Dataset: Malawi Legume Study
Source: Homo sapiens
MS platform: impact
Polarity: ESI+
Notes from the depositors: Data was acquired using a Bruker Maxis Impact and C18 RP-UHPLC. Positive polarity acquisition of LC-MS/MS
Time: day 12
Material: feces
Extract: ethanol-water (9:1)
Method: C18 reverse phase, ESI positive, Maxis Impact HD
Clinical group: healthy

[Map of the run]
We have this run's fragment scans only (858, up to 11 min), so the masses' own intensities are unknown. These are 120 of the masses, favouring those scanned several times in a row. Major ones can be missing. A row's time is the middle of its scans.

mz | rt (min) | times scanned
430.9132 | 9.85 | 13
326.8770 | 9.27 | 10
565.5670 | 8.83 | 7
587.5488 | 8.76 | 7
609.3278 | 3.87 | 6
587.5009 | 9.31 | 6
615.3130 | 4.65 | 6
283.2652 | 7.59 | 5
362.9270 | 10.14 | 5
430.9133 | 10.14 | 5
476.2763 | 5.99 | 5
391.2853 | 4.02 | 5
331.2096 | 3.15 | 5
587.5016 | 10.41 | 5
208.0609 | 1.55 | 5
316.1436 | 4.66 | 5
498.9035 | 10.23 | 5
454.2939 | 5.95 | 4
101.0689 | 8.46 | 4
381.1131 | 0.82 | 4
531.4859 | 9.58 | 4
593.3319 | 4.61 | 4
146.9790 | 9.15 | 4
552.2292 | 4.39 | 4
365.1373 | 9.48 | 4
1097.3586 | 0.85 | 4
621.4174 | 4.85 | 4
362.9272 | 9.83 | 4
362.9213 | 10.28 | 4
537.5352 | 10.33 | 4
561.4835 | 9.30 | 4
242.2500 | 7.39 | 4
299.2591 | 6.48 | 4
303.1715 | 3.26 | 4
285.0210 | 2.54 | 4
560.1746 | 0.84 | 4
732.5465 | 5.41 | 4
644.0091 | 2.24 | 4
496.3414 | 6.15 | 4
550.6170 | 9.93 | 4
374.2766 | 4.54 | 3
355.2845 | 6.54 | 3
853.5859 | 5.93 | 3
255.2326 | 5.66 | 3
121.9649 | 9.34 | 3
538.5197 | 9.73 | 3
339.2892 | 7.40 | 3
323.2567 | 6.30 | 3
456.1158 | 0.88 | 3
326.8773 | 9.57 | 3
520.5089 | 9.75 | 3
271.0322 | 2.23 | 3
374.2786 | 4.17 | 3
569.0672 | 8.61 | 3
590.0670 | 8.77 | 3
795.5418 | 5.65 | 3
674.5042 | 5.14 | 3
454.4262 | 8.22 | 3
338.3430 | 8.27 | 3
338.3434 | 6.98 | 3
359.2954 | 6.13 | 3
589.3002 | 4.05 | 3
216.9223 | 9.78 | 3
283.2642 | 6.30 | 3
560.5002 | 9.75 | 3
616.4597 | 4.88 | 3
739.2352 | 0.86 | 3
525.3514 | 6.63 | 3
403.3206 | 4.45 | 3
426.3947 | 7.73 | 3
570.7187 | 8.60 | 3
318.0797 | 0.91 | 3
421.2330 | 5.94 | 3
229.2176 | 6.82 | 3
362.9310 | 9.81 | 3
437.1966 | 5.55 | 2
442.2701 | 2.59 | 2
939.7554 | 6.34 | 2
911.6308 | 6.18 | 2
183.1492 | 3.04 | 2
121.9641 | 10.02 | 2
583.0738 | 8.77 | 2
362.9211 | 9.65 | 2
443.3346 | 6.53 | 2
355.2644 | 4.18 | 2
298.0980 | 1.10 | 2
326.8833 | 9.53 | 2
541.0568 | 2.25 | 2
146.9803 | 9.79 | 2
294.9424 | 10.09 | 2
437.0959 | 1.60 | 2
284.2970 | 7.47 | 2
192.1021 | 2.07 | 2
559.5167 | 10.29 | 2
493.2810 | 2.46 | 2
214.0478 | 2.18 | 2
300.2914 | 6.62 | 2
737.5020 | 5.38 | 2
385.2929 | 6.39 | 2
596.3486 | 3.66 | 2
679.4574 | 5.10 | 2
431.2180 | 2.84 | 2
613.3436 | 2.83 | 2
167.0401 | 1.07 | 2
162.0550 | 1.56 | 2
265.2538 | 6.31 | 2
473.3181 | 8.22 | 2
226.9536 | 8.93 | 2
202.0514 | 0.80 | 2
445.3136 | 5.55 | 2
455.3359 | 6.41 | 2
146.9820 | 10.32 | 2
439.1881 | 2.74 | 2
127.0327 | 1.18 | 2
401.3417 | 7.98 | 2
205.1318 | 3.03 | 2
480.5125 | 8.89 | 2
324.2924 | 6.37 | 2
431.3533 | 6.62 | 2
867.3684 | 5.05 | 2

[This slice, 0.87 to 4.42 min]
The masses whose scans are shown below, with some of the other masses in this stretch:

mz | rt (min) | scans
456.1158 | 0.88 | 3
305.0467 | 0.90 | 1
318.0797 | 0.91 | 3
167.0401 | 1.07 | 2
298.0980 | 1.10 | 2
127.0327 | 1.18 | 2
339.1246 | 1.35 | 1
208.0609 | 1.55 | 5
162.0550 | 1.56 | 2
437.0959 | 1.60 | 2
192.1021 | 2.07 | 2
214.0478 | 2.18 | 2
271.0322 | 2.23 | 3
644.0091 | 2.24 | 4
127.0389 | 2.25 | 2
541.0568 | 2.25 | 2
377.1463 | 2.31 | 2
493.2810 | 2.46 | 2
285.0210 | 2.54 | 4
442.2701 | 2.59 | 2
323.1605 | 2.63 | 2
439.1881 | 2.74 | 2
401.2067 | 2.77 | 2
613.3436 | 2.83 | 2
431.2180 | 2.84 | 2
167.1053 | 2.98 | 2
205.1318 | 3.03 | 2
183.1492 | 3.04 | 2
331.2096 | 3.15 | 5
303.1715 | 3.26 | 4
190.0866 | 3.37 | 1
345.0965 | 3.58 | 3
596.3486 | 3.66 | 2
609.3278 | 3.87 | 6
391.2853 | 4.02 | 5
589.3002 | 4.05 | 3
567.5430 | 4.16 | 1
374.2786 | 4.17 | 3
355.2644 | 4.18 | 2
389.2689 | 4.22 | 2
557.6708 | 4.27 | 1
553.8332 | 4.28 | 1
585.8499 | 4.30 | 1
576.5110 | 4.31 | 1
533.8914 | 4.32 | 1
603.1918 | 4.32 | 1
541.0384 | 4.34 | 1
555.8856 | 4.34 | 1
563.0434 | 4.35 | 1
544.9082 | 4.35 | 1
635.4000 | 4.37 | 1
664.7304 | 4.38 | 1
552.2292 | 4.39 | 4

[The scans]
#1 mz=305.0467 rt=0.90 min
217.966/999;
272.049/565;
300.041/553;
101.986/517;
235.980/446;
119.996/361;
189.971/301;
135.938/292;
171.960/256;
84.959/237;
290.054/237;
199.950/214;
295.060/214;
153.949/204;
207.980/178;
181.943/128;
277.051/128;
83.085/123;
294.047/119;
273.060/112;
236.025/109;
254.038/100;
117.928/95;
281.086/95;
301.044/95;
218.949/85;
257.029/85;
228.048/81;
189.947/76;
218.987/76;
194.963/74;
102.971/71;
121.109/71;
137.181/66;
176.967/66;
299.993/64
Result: Precursor loses CO to 277.051. Fragments with one fitting formula: 83.085 C6H11+.

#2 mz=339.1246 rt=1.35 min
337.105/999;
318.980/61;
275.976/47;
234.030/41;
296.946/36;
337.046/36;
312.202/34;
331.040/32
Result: Ranked ion formulas (unconfirmed): C20H19O5+ 0.27.

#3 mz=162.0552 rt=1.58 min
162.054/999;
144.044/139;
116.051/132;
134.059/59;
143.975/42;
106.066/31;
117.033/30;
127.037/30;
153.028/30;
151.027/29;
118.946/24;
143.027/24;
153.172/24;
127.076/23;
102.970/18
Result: Ion formula C9H8NO2+; adduct and structure open. May be an in-source fragment. (p = 1.00).
Peaks:
- m/z 162.054 precursor
- m/z 144.044 C9H6NO+ loss of H2O
- m/z 134.059 C8H8NO+ loss of CO
- m/z 117.033 C8H5O+ loss of CH3NO
- m/z 116.051 C8H6N+ loss of CH2O2
- m/z 106.066 C7H8N+ loss of C2O2

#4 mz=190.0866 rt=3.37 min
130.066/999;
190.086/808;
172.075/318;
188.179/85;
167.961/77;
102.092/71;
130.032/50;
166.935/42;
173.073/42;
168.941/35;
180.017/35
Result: Ion C11H12NO2+, likely [M+H]+ of C11H11NO2; structure open. (p = 0.96).
Peaks:
- m/z 190.086 precursor
- m/z 172.075 C11H10NO+ loss of H2O
- m/z 130.066 C9H8N+ loss of C2H4O2
Ranked candidates for C11H11NO2 [M+H]+:
- Indole-3-propionic acid, O=C(O)CCc1c[nH]c2ccccc12: 0.27
- not listed: 0.73

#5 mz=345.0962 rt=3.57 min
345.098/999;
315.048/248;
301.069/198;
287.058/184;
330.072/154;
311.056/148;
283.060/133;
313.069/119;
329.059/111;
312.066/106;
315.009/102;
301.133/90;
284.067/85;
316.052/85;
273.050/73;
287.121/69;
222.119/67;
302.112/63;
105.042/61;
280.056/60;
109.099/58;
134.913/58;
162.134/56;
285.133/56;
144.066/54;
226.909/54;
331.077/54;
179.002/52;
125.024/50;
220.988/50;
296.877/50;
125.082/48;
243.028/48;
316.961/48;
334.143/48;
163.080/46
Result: Ion C18H17O7+, likely [M+H]+ of C18H16O7; structure open.

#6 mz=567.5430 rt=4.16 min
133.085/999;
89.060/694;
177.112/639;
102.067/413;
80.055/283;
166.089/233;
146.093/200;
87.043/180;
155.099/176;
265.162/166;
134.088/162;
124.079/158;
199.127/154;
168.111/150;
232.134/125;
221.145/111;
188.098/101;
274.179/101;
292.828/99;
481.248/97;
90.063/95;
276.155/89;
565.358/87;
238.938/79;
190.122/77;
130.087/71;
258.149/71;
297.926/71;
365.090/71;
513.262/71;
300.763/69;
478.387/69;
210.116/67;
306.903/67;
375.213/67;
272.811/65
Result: Fragments with one fitting formula: 130.087 C6H12NO2+, 89.060 C4H9O2+, 87.043 C4H7O2+.

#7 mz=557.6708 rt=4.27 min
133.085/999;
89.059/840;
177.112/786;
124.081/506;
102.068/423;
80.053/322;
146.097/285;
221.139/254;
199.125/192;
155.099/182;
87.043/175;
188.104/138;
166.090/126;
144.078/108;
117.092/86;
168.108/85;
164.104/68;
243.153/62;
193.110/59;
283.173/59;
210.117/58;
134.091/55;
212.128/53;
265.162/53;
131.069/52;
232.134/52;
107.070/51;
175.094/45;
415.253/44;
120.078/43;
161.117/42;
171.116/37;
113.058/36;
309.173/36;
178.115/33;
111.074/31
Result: Fragments with one fitting formula: 146.097 C10H12N+, 107.070 C4H11O3+, 89.059 C4H9O2+, 87.043 C4H7O2+.

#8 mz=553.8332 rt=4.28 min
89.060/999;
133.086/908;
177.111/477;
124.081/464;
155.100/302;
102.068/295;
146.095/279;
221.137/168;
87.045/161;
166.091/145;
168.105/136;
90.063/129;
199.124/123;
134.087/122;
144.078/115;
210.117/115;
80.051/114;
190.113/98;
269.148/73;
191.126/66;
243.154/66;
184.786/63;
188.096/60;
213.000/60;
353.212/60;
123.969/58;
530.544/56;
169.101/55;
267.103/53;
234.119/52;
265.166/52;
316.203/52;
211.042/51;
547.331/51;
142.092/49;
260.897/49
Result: Fragments with one fitting formula: 169.101 C13H13+, 89.060 C4H9O2+, 87.045 C4H7O2+.

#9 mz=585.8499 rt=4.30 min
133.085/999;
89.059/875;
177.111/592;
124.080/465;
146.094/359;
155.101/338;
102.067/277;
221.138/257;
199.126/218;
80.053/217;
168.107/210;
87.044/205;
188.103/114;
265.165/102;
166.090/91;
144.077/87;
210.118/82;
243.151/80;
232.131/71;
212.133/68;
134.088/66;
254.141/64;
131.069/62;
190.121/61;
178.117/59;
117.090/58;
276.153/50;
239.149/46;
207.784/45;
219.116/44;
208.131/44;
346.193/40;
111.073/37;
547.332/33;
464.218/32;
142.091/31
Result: Fragments with one fitting formula: 89.059 C4H9O2+, 87.044 C4H7O2+.

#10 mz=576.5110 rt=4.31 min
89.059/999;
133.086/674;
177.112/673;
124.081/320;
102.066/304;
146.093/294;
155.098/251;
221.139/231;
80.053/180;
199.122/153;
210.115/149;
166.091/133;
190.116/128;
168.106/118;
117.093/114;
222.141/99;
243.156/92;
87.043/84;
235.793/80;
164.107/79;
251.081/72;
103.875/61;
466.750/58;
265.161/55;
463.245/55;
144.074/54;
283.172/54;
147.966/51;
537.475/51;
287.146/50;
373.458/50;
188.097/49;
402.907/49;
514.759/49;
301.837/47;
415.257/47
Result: Fragments with one fitting formula: 89.059 C4H9O2+, 87.043 C4H7O2+.

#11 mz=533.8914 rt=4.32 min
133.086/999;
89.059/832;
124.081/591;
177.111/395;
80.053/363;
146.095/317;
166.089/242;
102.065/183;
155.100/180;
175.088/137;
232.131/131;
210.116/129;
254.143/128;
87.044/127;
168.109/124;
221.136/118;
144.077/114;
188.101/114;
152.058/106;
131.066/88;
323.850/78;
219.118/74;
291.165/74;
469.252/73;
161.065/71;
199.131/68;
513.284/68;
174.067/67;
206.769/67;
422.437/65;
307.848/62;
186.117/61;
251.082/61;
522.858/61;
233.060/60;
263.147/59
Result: Fragments with one fitting formula: 89.059 C4H9O2+, 87.044 C4H7O2+.

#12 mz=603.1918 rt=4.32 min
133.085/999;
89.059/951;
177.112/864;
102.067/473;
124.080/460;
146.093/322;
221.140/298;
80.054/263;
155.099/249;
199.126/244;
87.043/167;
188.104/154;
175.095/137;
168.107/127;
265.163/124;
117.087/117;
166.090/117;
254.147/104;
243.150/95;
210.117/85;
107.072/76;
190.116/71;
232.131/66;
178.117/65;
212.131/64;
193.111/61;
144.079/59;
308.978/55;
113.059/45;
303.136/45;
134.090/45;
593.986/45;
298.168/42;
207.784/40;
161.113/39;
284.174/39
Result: Fragments with one fitting formula: 89.059 C4H9O2+, 87.043 C4H7O2+.

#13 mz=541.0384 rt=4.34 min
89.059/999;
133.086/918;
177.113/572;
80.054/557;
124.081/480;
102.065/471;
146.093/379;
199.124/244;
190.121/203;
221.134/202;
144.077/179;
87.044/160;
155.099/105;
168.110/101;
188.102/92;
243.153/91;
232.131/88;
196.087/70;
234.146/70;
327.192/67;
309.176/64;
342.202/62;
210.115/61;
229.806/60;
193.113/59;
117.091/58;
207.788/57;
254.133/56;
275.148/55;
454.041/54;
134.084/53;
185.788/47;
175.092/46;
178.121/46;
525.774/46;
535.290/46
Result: Fragments with one fitting formula: 102.065 C3H8N3O+, 89.059 C4H9O2+, 87.044 C4H7O2+.

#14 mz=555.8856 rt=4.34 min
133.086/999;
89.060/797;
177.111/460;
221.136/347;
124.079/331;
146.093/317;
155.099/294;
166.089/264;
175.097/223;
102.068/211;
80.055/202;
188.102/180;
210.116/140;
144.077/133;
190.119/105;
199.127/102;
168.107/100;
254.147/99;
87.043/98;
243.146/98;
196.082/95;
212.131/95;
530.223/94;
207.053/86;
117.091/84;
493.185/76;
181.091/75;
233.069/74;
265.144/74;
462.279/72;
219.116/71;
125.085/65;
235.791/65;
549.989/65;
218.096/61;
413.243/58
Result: Fragments with one fitting formula: 89.060 C4H9O2+, 87.043 C4H7O2+.

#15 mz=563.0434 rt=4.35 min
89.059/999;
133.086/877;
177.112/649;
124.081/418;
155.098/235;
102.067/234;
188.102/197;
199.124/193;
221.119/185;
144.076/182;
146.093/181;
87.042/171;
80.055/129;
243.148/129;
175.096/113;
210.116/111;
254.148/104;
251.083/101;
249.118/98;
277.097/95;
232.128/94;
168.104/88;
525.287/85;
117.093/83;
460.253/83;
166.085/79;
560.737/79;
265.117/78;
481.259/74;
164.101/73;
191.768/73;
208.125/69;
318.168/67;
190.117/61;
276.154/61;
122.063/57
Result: Fragments with one fitting formula: 144.076 C5H10N3O2+, 89.059 C4H9O2+.

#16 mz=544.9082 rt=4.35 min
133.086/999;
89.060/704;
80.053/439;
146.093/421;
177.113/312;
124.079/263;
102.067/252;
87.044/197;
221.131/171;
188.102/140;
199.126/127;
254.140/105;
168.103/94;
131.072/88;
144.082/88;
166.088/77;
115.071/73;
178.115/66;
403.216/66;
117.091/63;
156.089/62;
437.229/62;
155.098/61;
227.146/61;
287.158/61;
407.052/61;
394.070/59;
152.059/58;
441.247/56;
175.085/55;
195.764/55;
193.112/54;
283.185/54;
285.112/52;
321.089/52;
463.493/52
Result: Fragments with one fitting formula: 144.082 C10H10N+, 89.060 C4H9O2+, 87.044 C4H7O2+.

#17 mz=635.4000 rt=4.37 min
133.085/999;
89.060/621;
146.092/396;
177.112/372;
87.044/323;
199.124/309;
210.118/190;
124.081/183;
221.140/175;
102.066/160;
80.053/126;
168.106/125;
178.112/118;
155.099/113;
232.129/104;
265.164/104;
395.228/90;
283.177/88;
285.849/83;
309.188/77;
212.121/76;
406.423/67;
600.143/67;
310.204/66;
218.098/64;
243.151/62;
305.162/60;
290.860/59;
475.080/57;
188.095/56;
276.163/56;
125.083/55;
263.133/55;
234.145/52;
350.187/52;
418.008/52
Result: Ion formula C32H59O12+; adduct and structure open. (p = 0.90).
Peaks:
- m/z 395.228 C18H35O9+
- m/z 305.162 C14H25O7+
- m/z 283.177 C12H27O7+
- m/z 265.164 C12H25O6+
- m/z 221.140 C10H21O5+
- m/z 177.112 C8H17O4+
- m/z 133.085 C6H13O3+
- m/z 89.060 C4H9O2+
- m/z 87.044 C4H7O2+

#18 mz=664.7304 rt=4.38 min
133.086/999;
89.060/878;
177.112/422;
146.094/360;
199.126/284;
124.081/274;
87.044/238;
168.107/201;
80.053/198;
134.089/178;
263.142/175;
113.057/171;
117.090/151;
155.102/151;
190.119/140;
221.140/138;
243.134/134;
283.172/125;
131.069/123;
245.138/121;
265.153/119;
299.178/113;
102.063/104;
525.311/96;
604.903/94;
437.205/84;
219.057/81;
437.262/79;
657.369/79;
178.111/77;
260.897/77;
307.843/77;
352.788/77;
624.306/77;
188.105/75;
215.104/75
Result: Fragments with one fitting formula: 89.060 C4H9O2+, 87.044 C4H7O2+.

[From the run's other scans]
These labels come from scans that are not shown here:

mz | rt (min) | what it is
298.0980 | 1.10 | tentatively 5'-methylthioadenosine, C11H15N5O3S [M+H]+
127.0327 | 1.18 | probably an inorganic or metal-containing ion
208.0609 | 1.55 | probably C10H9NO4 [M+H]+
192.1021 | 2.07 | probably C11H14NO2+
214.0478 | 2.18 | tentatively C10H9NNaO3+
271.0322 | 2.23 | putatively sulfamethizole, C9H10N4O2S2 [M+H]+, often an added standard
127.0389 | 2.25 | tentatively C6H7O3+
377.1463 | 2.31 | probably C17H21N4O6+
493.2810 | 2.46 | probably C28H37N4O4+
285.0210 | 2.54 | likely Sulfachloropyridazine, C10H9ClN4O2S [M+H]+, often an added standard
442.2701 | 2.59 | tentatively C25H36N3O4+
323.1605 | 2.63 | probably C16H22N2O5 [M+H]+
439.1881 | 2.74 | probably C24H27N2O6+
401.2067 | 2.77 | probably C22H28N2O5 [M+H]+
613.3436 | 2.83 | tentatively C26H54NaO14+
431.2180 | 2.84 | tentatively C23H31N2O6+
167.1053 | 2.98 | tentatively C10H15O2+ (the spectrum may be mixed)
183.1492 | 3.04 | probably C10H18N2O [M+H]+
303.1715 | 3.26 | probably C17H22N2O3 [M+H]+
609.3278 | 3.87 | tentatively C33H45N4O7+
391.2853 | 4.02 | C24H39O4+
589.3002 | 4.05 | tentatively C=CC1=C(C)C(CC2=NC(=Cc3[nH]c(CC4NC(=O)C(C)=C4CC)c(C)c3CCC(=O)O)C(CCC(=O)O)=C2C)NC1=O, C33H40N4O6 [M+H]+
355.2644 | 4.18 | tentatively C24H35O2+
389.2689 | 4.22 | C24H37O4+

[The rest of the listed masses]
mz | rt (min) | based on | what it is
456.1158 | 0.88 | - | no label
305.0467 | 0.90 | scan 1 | no label
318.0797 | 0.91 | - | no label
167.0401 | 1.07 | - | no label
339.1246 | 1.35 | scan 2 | no label
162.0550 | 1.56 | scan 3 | C9H8NO2+
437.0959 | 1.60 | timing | probably [2M+Na]+ of the molecule that gives 208.0609 (C10H9NO4)
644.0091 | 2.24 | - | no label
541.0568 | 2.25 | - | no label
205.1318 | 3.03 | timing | probably [M+Na]+ of the molecule that gives 183.1492 (C10H18N2O)
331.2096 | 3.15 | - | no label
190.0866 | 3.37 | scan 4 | probably C11H11NO2 [M+H]+
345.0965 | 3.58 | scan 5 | probably C18H16O7 [M+H]+
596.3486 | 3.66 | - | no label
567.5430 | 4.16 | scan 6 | no label
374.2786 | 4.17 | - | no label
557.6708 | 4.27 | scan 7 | no label
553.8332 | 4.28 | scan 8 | no label
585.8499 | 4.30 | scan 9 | no label
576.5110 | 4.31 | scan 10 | no label
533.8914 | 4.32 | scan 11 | no label
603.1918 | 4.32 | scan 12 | no label
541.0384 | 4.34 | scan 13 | no label
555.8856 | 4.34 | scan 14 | no label
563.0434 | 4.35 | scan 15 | no label
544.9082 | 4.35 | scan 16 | no label
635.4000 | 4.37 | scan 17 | C32H59O12+
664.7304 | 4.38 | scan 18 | no label
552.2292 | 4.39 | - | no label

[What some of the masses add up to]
- At 1.55 min, 2 masses probably come from one molecule, C10H9NO4: 208.0609 [M+H]+ and 437.0959 [2M+Na]+.
- At 3.04 min, 2 masses probably come from one molecule, C10H18N2O: 183.1492 [M+H]+ and 205.1318 [M+Na]+.